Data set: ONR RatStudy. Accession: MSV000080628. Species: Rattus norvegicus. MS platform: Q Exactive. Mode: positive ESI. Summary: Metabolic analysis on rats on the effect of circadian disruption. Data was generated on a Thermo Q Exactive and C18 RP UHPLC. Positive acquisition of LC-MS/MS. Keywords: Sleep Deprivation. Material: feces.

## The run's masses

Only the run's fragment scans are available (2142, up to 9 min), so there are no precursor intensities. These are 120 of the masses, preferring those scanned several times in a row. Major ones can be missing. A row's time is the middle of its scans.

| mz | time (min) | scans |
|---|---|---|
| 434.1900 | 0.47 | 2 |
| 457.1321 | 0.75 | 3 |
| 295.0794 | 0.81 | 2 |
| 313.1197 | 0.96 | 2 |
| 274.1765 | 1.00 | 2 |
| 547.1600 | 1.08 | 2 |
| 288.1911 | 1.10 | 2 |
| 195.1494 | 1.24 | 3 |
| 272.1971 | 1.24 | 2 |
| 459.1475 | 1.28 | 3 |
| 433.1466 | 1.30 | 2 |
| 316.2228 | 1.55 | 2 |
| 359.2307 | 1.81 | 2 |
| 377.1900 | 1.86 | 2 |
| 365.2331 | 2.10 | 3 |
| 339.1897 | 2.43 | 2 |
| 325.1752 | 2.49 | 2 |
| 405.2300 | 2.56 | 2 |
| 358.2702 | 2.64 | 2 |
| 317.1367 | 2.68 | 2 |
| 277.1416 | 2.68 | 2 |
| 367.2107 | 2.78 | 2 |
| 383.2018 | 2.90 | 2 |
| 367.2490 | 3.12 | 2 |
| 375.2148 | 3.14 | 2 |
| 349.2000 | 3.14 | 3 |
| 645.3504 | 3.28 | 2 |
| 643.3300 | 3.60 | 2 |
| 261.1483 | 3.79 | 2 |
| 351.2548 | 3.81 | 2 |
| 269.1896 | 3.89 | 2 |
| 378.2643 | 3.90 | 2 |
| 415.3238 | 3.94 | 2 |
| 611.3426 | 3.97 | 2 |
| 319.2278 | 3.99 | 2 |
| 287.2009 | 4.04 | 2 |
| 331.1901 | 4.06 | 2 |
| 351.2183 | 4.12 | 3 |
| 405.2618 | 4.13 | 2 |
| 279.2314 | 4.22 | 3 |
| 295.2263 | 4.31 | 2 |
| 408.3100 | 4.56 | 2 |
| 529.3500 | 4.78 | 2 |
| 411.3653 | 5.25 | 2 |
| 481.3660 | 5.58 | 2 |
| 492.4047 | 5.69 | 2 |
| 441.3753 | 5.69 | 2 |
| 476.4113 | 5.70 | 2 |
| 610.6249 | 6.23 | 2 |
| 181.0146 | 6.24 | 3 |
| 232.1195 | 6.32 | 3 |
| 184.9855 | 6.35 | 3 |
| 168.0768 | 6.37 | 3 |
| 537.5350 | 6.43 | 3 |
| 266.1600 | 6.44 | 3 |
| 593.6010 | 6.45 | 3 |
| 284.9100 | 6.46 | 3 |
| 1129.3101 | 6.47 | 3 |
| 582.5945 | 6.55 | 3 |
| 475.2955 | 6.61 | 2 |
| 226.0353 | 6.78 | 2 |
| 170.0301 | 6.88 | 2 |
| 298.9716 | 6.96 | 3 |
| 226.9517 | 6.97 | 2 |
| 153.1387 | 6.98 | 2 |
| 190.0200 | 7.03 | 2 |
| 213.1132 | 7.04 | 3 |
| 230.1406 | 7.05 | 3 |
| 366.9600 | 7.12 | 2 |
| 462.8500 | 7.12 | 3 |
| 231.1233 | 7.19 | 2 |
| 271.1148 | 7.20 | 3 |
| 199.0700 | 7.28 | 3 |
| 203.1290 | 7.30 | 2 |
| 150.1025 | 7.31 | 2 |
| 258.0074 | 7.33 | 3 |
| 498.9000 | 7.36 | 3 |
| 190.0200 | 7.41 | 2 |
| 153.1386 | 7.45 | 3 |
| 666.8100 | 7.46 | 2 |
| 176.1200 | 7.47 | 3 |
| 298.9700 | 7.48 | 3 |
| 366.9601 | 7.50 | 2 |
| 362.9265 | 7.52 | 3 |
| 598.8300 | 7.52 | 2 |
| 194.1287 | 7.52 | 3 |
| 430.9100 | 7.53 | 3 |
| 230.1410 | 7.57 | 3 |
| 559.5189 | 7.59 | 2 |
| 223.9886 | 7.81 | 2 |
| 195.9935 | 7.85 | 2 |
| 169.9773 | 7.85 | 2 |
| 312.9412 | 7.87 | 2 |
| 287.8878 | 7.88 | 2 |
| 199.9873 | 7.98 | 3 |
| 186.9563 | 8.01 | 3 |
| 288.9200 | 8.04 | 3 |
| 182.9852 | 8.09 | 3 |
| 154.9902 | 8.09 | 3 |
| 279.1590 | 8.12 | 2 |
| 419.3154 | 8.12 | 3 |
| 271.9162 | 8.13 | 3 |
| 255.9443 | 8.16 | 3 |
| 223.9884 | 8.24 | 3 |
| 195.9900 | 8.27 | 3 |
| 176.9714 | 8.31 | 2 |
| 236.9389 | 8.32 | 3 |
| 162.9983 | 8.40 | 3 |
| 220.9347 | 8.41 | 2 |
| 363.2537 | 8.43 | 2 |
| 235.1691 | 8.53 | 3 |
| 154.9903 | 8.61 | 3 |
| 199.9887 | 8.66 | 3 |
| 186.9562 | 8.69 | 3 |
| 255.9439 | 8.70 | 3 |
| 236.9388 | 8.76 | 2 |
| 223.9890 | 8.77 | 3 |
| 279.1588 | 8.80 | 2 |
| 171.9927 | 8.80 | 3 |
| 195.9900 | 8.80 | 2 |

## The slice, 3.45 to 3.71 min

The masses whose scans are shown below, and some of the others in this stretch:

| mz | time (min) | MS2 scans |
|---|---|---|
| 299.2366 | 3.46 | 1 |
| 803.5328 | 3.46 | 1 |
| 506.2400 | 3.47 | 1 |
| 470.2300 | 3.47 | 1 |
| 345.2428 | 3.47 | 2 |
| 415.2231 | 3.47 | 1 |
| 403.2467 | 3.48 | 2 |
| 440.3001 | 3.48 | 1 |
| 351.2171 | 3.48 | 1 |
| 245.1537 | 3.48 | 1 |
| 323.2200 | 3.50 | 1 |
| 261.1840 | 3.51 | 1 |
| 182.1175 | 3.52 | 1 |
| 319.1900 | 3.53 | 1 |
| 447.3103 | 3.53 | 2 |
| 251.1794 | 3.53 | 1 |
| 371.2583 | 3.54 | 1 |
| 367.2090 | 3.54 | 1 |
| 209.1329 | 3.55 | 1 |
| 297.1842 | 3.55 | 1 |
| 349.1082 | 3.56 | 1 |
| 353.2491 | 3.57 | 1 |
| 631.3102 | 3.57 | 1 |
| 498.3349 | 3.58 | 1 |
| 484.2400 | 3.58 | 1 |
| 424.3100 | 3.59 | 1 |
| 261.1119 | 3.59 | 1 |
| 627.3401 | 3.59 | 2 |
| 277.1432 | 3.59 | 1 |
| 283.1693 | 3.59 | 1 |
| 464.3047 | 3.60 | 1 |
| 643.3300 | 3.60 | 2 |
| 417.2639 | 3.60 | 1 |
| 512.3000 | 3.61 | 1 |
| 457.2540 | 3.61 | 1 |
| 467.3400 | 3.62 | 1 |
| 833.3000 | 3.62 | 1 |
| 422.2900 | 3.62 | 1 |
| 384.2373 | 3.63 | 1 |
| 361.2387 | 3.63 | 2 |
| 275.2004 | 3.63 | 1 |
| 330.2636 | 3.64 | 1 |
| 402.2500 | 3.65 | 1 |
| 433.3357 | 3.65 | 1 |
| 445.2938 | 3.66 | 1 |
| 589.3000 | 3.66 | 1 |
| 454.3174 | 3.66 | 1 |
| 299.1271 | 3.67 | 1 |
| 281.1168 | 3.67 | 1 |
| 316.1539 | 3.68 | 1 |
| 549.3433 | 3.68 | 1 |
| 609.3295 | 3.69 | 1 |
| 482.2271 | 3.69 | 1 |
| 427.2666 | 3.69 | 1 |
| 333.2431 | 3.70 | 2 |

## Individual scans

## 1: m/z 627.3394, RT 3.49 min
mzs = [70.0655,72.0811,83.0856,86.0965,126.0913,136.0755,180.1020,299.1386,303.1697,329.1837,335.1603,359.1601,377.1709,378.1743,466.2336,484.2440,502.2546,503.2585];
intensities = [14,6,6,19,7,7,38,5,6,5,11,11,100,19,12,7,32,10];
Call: C33H47N4O8+; most likely C33H46N4O8 as [M+H]+. No structure assigned. Class: Tetrapyrroles and derivatives.
Peaks:
502.2546 C26H36N3O7+ (loss of C7H11NO)
484.2440 C26H34N3O6+ (loss of C7H13NO2)
466.2336 C26H32N3O5+ (loss of C7H15NO3)
377.1709 C19H25N2O6+
359.1601 C19H23N2O5+
335.1603 C17H23N2O5+
303.1697 C17H23N2O3+
299.1386 C17H19N2O3+
180.1020 C10H14NO2+
136.0755 C8H10NO+
126.0913 C7H12NO+
86.0965 C5H12N+
83.0856 C6H11+
72.0811 C4H10N+
70.0655 C4H8N+

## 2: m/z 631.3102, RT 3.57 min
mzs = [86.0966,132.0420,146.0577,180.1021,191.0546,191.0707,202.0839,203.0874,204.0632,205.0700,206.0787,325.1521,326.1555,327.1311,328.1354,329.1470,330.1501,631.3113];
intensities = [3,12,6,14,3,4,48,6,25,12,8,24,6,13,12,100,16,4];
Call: Tentative composition C33H44N4NaO7+.
Peaks:
631.3113 C33H44N4NaO7+ precursor
204.0632 C9H11NNaO3+
202.0839 C10H13NNaO2+
180.1021 C10H14NO2+
146.0577 C7H9NNaO+
132.0420 C6H7NNaO+
Candidates for C33H44N4O7 [M+Na]+, with the chance of each:
CCC1=C(C)C(Cc2[nH]c(Cc3[nH]c(CC4NC(=O)C(C)=C4CCO)c(C)c3CCC(=O)O)c(CCC(=O)O)c2C)NC1=O (25%)
none of these (75%)

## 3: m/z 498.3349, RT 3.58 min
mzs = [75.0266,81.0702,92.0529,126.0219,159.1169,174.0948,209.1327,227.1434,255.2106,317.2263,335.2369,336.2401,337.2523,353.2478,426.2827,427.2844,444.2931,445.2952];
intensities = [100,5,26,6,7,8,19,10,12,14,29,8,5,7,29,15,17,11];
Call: By mass alone: 159.1169 C12H15+, 81.0702 C6H9+. No confident formula. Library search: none.

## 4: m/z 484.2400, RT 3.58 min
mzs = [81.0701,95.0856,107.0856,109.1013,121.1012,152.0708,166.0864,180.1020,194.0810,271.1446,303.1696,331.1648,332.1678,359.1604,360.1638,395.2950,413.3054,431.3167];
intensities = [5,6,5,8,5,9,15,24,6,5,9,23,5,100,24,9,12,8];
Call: C26H34N3O6+; most likely C26H33N3O6 as [M+H]+. No structure assigned. Class: Tetrapyrroles and derivatives.
Peaks:
359.1604 C19H23N2O5+ (loss of C7H11NO)
331.1648 C18H23N2O4+ (loss of C8H11NO2)
303.1696 C17H23N2O3+ (loss of C9H11NO3)
271.1446 C16H19N2O2+
194.0810 C10H12NO3+
180.1020 C10H14NO2+
166.0864 C9H12NO2+
152.0708 C8H10NO2+
121.1012 C9H13+
109.1013 C8H13+
107.0856 C8H11+
95.0856 C7H11+
81.0701 C6H9+

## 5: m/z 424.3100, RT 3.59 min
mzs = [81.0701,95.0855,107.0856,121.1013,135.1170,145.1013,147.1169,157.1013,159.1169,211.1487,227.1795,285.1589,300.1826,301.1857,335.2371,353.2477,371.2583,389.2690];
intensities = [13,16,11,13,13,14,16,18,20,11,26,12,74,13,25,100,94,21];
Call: By mass alone: 159.1169 C12H15+, 157.1013 C12H13+, 147.1169 C11H15+, 145.1013 C11H13+, 135.1170 C10H15+, 121.1013 C9H13+, 107.0856 C8H11+, 95.0855 C7H11+, 81.0701 C6H9+. No confident formula. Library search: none.

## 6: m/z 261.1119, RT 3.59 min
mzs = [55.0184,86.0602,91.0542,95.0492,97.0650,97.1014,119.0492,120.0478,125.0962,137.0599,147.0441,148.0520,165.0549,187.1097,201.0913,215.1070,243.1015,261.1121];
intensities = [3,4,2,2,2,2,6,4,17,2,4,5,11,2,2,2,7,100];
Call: The ion is C15H17O4+.
Peaks:
261.1121 C15H17O4+ precursor
243.1015 C15H15O3+ (loss of H2O)
215.1070 C14H15O2+ (loss of CH2O2)
201.0913 C13H13O2+ (loss of C2H4O2)
165.0549 C9H9O3+ (loss of C6H8O)
148.0520 C9H8O2+•
147.0441 C9H7O2+ (loss of C6H10O2)
137.0599 C8H9O2+ (loss of C7H8O2)
125.0962 C8H13O+ (loss of C7H4O3)
119.0492 C8H7O+ (loss of C7H10O3)
97.1014 C7H13+ (loss of C8H4O4)
97.0650 C6H9O+ (loss of C9H8O3)
95.0492 C6H7O+ (loss of C9H10O3)
91.0542 C7H7+ (loss of C8H10O4)
55.0184 C3H3O+

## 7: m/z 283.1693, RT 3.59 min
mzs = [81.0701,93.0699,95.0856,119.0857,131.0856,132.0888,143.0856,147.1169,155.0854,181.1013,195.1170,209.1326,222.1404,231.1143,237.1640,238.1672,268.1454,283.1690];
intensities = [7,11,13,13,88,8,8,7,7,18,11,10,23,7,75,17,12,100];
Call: C19H23O2+; most likely C19H22O2 as [M+H]+. No structure assigned.
Peaks:
283.1690 C19H23O2+ precursor
268.1454 C18H20O2+•
237.1640 C18H21+ (loss of CH2O2)
222.1404 C17H18+•
209.1326 C16H17+ (loss of C3H6O2)
195.1170 C15H15+ (loss of C4H8O2)
181.1013 C14H13+ (loss of C5H10O2)
155.0854 C12H11+ (loss of C7H12O2)
147.1169 C11H15+ (loss of C8H8O2)
143.0856 C11H11+ (loss of C8H12O2)
131.0856 C10H11+ (loss of C9H12O2)
119.0857 C9H11+ (loss of C10H12O2)
95.0856 C7H11+ (loss of C12H12O2)
93.0699 C7H9+ (loss of C12H14O2)
81.0701 C6H9+

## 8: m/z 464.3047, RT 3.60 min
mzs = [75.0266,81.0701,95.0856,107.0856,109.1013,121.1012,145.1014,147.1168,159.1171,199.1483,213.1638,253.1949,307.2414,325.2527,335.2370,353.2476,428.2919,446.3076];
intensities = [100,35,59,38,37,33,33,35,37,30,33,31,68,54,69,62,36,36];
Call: The ion is C26H42NO6+.
Peaks:
353.2476 C24H33O2+
335.2370 C24H31O+
325.2527 C23H33O+ (loss of C3H9NO5)
307.2414 C23H31+
253.1949 C19H25+
213.1638 C16H21+
199.1483 C15H19+
159.1171 C12H15+
147.1168 C11H15+
145.1014 C11H13+
121.1012 C9H13+
109.1013 C8H13+
107.0856 C8H11+
95.0856 C7H11+
81.0701 C6H9+

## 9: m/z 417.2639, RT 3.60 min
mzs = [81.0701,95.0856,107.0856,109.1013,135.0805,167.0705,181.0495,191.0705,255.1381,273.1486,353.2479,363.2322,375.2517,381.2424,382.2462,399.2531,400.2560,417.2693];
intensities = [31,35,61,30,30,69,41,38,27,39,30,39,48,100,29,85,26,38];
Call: The ion is C25H37O5+.
Peaks:
399.2531 C25H35O4+ (loss of H2O)
381.2424 C25H33O3+ (loss of 2 H2O)
375.2517 C23H35O4+ (loss of C2H2O)
363.2322 C25H31O2+ (loss of 3 H2O)
353.2479 C24H33O2+ (loss of CH2O2 + H2O)
273.1486 C17H21O3+ (loss of C8H16O2)
255.1381 C17H19O2+ (loss of C8H18O3)
191.0705 C11H11O3+
181.0495 C9H9O4+
167.0705 C9H11O3+
135.0805 C9H11O+
109.1013 C8H13+
107.0856 C8H11+
95.0856 C7H11+
81.0701 C6H9+

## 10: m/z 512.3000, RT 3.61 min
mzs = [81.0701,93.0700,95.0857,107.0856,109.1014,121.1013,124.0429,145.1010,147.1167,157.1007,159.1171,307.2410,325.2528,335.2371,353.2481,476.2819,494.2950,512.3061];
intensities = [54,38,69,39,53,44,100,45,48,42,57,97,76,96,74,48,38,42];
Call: C27H46NO6S+; most likely C27H45NO6S as [M+H]+. No structure assigned.
Peaks:
512.3061 C27H46NO6S+ precursor
494.2950 C27H44NO5S+ (loss of H2O)
476.2819 C27H42NO4S+ (loss of 2 H2O)
353.2481 C24H33O2+
335.2371 C24H31O+
325.2528 C23H33O+
159.1171 C12H15+
157.1007 C12H13+
147.1167 C11H15+
145.1010 C11H13+
124.0429 C3H10NO2S+
121.1013 C9H13+
109.1014 C8H13+
107.0856 C8H11+
95.0857 C7H11+
93.0700 C7H9+
81.0701 C6H9+
Candidates for C27H45NO6S [M+H]+, with the chance of each:
CC(CCC(=O)NCCS(C)(=O)=O)C1CCC2C3C(O)CC4CC(O)CCC4(C)C3CC(=O)C12C (in silico) (13%)
none of these (87%)

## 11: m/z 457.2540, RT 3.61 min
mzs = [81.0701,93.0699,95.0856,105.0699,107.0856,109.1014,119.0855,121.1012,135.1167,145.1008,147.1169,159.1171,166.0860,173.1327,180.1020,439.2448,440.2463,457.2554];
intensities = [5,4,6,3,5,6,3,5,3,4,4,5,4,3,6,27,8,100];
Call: C25H38NaO6+; most likely C25H38O6 as [M+Na]+. No structure assigned. A better scan would help confirm this.
Peaks:
457.2554 C25H38NaO6+ precursor
439.2448 C25H36NaO5+ (loss of H2O)
173.1327 C13H17+
159.1171 C12H15+
147.1169 C11H15+
145.1008 C11H13+
135.1167 C10H15+
121.1012 C9H13+
119.0855 C9H11+
109.1014 C8H13+
107.0856 C8H11+
105.0699 C8H9+
95.0856 C7H11+
93.0699 C7H9+
81.0701 C6H9+

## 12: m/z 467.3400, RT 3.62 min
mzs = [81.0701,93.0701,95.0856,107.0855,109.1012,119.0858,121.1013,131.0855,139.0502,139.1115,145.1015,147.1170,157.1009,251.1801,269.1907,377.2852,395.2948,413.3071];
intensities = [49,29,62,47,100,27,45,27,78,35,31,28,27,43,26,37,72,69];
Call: Tentative composition C27H47O6+.
Peaks:
413.3071 C27H41O3+ (loss of 3 H2O)
395.2948 C27H39O2+
377.2852 C27H37O+
251.1801 C19H23+
157.1009 C12H13+
147.1170 C11H15+
145.1015 C11H13+
139.1115 C9H15O+
131.0855 C10H11+
121.1013 C9H13+
119.0858 C9H11+
109.1012 C8H13+
107.0855 C8H11+
95.0856 C7H11+
93.0701 C7H9+
81.0701 C6H9+

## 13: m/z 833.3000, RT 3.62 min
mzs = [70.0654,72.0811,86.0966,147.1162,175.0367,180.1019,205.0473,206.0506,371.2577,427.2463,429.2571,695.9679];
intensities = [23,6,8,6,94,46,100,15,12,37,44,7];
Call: By mass alone: 86.0966 C5H12N+, 72.0811 C4H10N+, 70.0654 C4H8N+. Often a marker: 70.0654 (proline immonium); isomers are possible. No confident formula. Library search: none.

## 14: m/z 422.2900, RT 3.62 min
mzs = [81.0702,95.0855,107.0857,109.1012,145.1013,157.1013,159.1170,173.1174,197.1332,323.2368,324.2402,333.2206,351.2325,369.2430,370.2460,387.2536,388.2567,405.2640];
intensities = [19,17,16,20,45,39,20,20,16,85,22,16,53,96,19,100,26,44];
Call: [M+NH4]+ of C24H36O5; a weak lead is 3a-7,12-diketo-cholanic-acid, CC(CCC(=O)O)C1CCC2C3C(=O)CC4CC(O)CCC4(C)C3CC(=O)C12C or something close to it. Class: Steroids and steroid derivatives.
Peaks:
405.2640 C24H37O5+ (loss of NH3)
387.2536 C24H35O4+ (loss of H2O + NH3)
369.2430 C24H33O3+ (loss of 2 H2O + NH3)
351.2325 C24H31O2+
333.2206 C24H29O+
323.2368 C23H31O+
197.1332 C15H17+
173.1174 C9H17O3+
159.1170 C12H15+
157.1013 C12H13+
145.1013 C11H13+
109.1012 C8H13+
107.0857 C8H11+
95.0855 C7H11+
81.0702 C6H9+
Candidates for C24H36O5 [M+NH4]+, with the chance of each:
3a-7,12-diketo-cholanic-acid, CC(CCC(=O)O)C1CCC2C3C(=O)CC4CC(O)CCC4(C)C3CC(=O)C12C (33%)
3alpha-Hydroxy-1,7-dioxo-5beta-cholan-24-oic Acid, CC(CCC(=O)O)C1CCC2C3C(=O)CC4CC(O)CC(=O)C4(C)C3CCC12C (5%)
CC(CCC(=O)O)C1CCC2C3CC(=O)C4CC(=O)CCC4(C)C3CC(O)C12C (3%)
none of these (59%)

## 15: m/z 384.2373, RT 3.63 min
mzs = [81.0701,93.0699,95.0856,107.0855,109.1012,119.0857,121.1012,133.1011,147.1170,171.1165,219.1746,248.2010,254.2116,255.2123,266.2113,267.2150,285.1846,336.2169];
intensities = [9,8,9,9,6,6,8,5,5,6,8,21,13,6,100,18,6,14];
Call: Tentative composition C20H34NO6+.
Peaks:
336.2169 C19H30NO4+ (loss of CH4O2)
285.1846 C19H25O2+
266.2113 C16H28NO2+ (loss of C4H6O4)
254.2116 C15H28NO2+ (loss of C5H6O4)
248.2010 C16H26NO+ (loss of C4H8O5)
219.1746 C15H23O+ (loss of C5H11NO5)
171.1165 C13H15+
147.1170 C11H15+
133.1011 C10H13+
121.1012 C9H13+
119.0857 C9H11+
109.1012 C8H13+
107.0855 C8H11+
95.0856 C7H11+
93.0699 C7H9+
81.0701 C6H9+

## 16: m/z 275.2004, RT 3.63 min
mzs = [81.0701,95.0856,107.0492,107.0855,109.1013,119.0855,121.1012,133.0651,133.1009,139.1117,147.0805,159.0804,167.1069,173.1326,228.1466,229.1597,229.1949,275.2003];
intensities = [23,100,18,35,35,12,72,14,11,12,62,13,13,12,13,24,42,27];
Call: The ion is C18H27O2+.
Peaks:
275.2003 C18H27O2+ precursor
229.1949 C17H25+ (loss of CH2O2)
229.1597 C16H21O+ (loss of C2H6O)
173.1326 C13H17+ (loss of C5H10O2)
167.1069 C10H15O2+ (loss of C8H12)
159.0804 C11H11O+ (loss of C7H16O)
147.0805 C10H11O+ (loss of C8H16O)
139.1117 C9H15O+ (loss of C9H12O)
133.1009 C10H13+ (loss of C8H14O2)
133.0651 C9H9O+ (loss of C9H18O)
121.1012 C9H13+ (loss of C9H14O2)
119.0855 C9H11+ (loss of C9H16O2)
109.1013 C8H13+ (loss of C10H14O2)
107.0855 C8H11+ (loss of C10H16O2)
107.0492 C7H7O+ (loss of C11H20O)
95.0856 C7H11+ (loss of C11H16O2)
81.0701 C6H9+ (loss of C12H18O2)

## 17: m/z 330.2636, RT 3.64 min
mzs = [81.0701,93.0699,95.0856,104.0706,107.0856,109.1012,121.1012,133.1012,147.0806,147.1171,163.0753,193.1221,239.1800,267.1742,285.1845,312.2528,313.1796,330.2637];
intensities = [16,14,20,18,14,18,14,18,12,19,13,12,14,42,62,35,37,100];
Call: The ion is C18H36NO4+.
Peaks:
330.2637 C18H36NO4+ precursor
312.2528 C18H34NO3+ (loss of H2O)
163.0753 C10H11O2+
147.1171 C11H15+
147.0806 C10H11O+
133.1012 C10H13+
121.1012 C9H13+
109.1012 C8H13+
107.0856 C8H11+
104.0706 C4H10NO2+
95.0856 C7H11+
93.0699 C7H9+
81.0701 C6H9+

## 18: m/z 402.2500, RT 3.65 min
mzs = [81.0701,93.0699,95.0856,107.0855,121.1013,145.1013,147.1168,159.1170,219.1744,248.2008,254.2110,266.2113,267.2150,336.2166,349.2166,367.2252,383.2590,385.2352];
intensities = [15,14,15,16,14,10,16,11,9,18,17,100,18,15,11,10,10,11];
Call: Tentative composition C20H36NO7+. Another ion of the same compound would help confirm this.
Peaks:
336.2166 C19H30NO4+
266.2113 C16H28NO2+ (loss of C4H8O5)
254.2110 C15H28NO2+ (loss of C5H8O5)
248.2008 C16H26NO+ (loss of C4H10O6)
219.1744 C15H23O+ (loss of C5H13NO6)
159.1170 C12H15+
147.1168 C11H15+
145.1013 C11H13+
121.1013 C9H13+
107.0855 C8H11+
95.0856 C7H11+
93.0699 C7H9+
81.0701 C6H9+

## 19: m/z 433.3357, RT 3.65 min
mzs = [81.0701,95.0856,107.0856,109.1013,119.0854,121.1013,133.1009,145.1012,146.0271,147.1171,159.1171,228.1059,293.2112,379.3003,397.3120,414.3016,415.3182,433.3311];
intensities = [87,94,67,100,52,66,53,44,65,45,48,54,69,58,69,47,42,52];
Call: By mass alone: 159.1171 C12H15+, 147.1171 C11H15+, 145.1012 C11H13+, 133.1009 C10H13+, 121.1013 C9H13+, 119.0854 C9H11+, 109.1013 C8H13+, 107.0856 C8H11+, 95.0856 C7H11+, 81.0701 C6H9+. No confident formula. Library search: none.

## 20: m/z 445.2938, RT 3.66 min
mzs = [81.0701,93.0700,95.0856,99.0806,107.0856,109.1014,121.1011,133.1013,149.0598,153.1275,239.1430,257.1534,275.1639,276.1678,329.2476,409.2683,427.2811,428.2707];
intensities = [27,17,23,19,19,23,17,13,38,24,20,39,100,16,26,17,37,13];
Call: The ion is C27H41O5+.
Peaks:
329.2476 C22H33O2+ (loss of C5H8O3)
275.1639 C17H23O3+ (loss of C10H18O2)
257.1534 C17H21O2+ (loss of C10H20O3)
239.1430 C17H19O+
153.1275 C10H17O+
149.0598 C9H9O2+
133.1013 C10H13+
121.1011 C9H13+
109.1014 C8H13+
107.0856 C8H11+
99.0806 C6H11O+
95.0856 C7H11+
93.0700 C7H9+
81.0701 C6H9+

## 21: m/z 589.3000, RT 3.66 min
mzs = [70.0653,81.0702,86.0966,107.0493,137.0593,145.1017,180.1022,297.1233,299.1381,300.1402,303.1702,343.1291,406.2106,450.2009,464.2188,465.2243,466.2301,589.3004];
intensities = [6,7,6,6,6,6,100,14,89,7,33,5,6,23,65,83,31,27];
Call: C33H41N4O6+; most likely C33H40N4O6 as [M+H]+. No structure assigned. Class: Tetrapyrroles and derivatives.
Peaks:
589.3004 C33H41N4O6+ precursor
465.2243 C28H33O6+ (loss of C5H8N4)
464.2188 C26H30N3O5+ (loss of C7H11NO)
450.2009 C25H28N3O5+ (loss of C8H13NO)
343.1291 C18H19N2O5+
303.1702 C17H23N2O3+
299.1381 C17H19N2O3+
297.1233 C17H17N2O3+
180.1022 C10H14NO2+
145.1017 C11H13+
137.0593 C8H9O2+
107.0493 C7H7O+
86.0966 C5H12N+
81.0702 C6H9+
70.0653 C4H8N+

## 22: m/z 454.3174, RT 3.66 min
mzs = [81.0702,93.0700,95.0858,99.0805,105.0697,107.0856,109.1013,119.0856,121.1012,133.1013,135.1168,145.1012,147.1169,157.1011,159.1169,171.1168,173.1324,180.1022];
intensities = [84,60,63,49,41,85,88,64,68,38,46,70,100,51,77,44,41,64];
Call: Tentative composition C25H44NO6+.
Peaks:
180.1022 C10H14NO2+
173.1324 C13H17+
171.1168 C13H15+
159.1169 C12H15+
157.1011 C12H13+
147.1169 C11H15+
145.1012 C11H13+
135.1168 C10H15+
133.1013 C10H13+
121.1012 C9H13+
119.0856 C9H11+
109.1013 C8H13+
107.0856 C8H11+
105.0697 C8H9+
99.0805 C6H11O+
95.0858 C7H11+
93.0700 C7H9+
81.0702 C6H9+

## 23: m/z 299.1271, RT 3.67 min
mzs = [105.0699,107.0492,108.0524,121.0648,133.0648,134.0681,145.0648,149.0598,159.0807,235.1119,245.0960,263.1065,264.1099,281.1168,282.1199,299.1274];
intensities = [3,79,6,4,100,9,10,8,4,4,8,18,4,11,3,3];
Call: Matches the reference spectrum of Enterolactone. Formula C18H18O4, ion [M+H]+, structure O=C1OCC(Cc2cccc(O)c2)C1Cc1cccc(O)c1. Belongs to Furanoid lignans.
Peaks:
299.1274 C18H19O4+ precursor
281.1168 C18H17O3+ (loss of H2O)
263.1065 C18H15O2+ (loss of 2 H2O)
245.0960 C18H13O+ (loss of 3 H2O)
235.1119 C17H15O+ (loss of CH2O2 + H2O)
159.0807 C11H11O+ (loss of C7H8O3)
149.0598 C9H9O2+ (loss of C9H10O2)
145.0648 C10H9O+ (loss of C8H10O3)
133.0648 C9H9O+ (loss of C9H10O3)
121.0648 C8H9O+ (loss of C10H10O3)
107.0492 C7H7O+ (loss of C11H12O3)
105.0699 C8H9+ (loss of C10H10O4)

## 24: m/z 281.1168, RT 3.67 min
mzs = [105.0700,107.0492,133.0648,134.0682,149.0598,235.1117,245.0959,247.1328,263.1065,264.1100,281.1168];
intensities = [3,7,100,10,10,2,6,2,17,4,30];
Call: Appears at about the same time as scan 23, and together they fit one molecule, C18H18O4, as [M+H]+ there and [M+H-H2O]+ here. That would make the ion C18H17O3+.
Peaks:
281.1168 C18H17O3+ precursor
263.1065 C18H15O2+ (loss of H2O)
245.0959 C18H13O+ (loss of 2 H2O)
149.0598 C9H9O2+ (loss of C9H8O)
133.0648 C9H9O+ (loss of C9H8O2)
107.0492 C7H7O+ (loss of C11H10O2)

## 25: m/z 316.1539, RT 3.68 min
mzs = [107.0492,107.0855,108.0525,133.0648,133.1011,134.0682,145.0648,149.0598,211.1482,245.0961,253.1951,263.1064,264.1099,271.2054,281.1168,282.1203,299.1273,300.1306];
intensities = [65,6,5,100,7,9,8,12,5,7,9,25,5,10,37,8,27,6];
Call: Appears at about the same time as scan 23, and together they fit one molecule, C18H18O4, as [M+H]+ there and [M+NH4]+ here. Tentative: Enterolactone (C18H18O4, [M+NH4]+), O=C1OCC(Cc2cccc(O)c2)C1Cc1cccc(O)c1, or a close isomer. Class: Lignans, neolignans and related compounds / Furanoid lignans.
Peaks:
299.1273 C18H19O4+ (loss of NH3)
281.1168 C18H17O3+ (loss of H2O + NH3)
263.1064 C18H15O2+ (loss of 2 H2O + NH3)
245.0961 C18H13O+
149.0598 C9H9O2+ (loss of C9H13NO2)
145.0648 C10H9O+ (loss of C8H13NO3)
133.0648 C9H9O+ (loss of C9H13NO3)
107.0492 C7H7O+

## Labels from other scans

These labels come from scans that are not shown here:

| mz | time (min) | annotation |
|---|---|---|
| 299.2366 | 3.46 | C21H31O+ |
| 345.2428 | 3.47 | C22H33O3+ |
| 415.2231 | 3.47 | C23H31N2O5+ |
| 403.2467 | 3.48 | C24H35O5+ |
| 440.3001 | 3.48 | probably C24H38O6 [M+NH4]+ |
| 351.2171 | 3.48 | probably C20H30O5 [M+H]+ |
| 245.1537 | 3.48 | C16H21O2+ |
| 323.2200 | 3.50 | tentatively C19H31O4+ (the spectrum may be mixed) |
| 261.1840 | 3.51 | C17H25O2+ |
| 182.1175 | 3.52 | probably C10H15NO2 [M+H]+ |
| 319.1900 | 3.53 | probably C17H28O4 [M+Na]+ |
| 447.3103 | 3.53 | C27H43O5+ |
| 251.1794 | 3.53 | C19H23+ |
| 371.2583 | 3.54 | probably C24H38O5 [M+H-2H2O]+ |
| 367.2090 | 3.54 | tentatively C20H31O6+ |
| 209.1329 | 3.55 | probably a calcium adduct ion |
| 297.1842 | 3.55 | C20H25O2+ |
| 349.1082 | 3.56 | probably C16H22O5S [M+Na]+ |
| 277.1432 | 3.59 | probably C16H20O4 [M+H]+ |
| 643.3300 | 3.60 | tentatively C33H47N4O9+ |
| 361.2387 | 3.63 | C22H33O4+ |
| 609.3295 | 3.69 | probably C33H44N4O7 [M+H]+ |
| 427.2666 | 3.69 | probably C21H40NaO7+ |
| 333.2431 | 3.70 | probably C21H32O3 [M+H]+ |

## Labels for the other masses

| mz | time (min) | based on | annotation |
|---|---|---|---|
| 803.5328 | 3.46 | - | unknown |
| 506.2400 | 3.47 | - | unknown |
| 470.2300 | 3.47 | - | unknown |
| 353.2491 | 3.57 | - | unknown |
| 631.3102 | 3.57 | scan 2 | tentatively C33H44N4NaO7+ |
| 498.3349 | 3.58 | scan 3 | unknown |
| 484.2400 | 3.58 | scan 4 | probably C26H33N3O6 [M+H]+ |
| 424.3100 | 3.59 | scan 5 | unknown |
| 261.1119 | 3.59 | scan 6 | C15H17O4+ |
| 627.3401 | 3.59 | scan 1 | probably C33H46N4O8 [M+H]+ |
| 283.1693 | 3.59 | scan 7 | probably C19H22O2 [M+H]+ |
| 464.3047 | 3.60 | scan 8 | C26H42NO6+ |
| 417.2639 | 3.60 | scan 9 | C25H37O5+ |
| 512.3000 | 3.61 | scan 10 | probably C27H45NO6S [M+H]+ |
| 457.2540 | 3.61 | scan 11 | probably C25H38O6 [M+Na]+ |
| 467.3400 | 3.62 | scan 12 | tentatively C27H47O6+ |
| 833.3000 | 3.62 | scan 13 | unknown |
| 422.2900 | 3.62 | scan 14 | tentatively 3a-7,12-diketo-cholanic-acid or an isomer, C24H36O5 [M+NH4]+ |
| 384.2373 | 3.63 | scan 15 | tentatively C20H34NO6+ |
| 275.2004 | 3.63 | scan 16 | C18H27O2+ |
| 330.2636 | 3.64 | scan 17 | C18H36NO4+ |
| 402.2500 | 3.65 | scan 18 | tentatively C20H36NO7+ |
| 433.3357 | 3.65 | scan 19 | unknown |
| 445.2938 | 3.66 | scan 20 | C27H41O5+ |
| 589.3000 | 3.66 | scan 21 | probably C33H40N4O6 [M+H]+ |
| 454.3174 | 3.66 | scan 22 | tentatively C25H44NO6+ |
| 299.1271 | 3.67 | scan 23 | putatively Enterolactone, C18H18O4 [M+H]+ |
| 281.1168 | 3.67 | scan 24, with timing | probably [M+H-H2O]+ of the molecule that gives 299.1271 (putatively Enterolactone) |
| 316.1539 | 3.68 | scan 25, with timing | probably [M+NH4]+ of the molecule that gives 299.1271 (putatively Enterolactone) |
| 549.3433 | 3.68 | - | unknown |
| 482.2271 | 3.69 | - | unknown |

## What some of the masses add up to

- At 3.67 min, 3 masses probably come from one molecule, putatively Enterolactone (C18H18O4): 299.1271 [M+H]+, 316.1539 [M+NH4]+ and 281.1168 [M+H-H2O]+.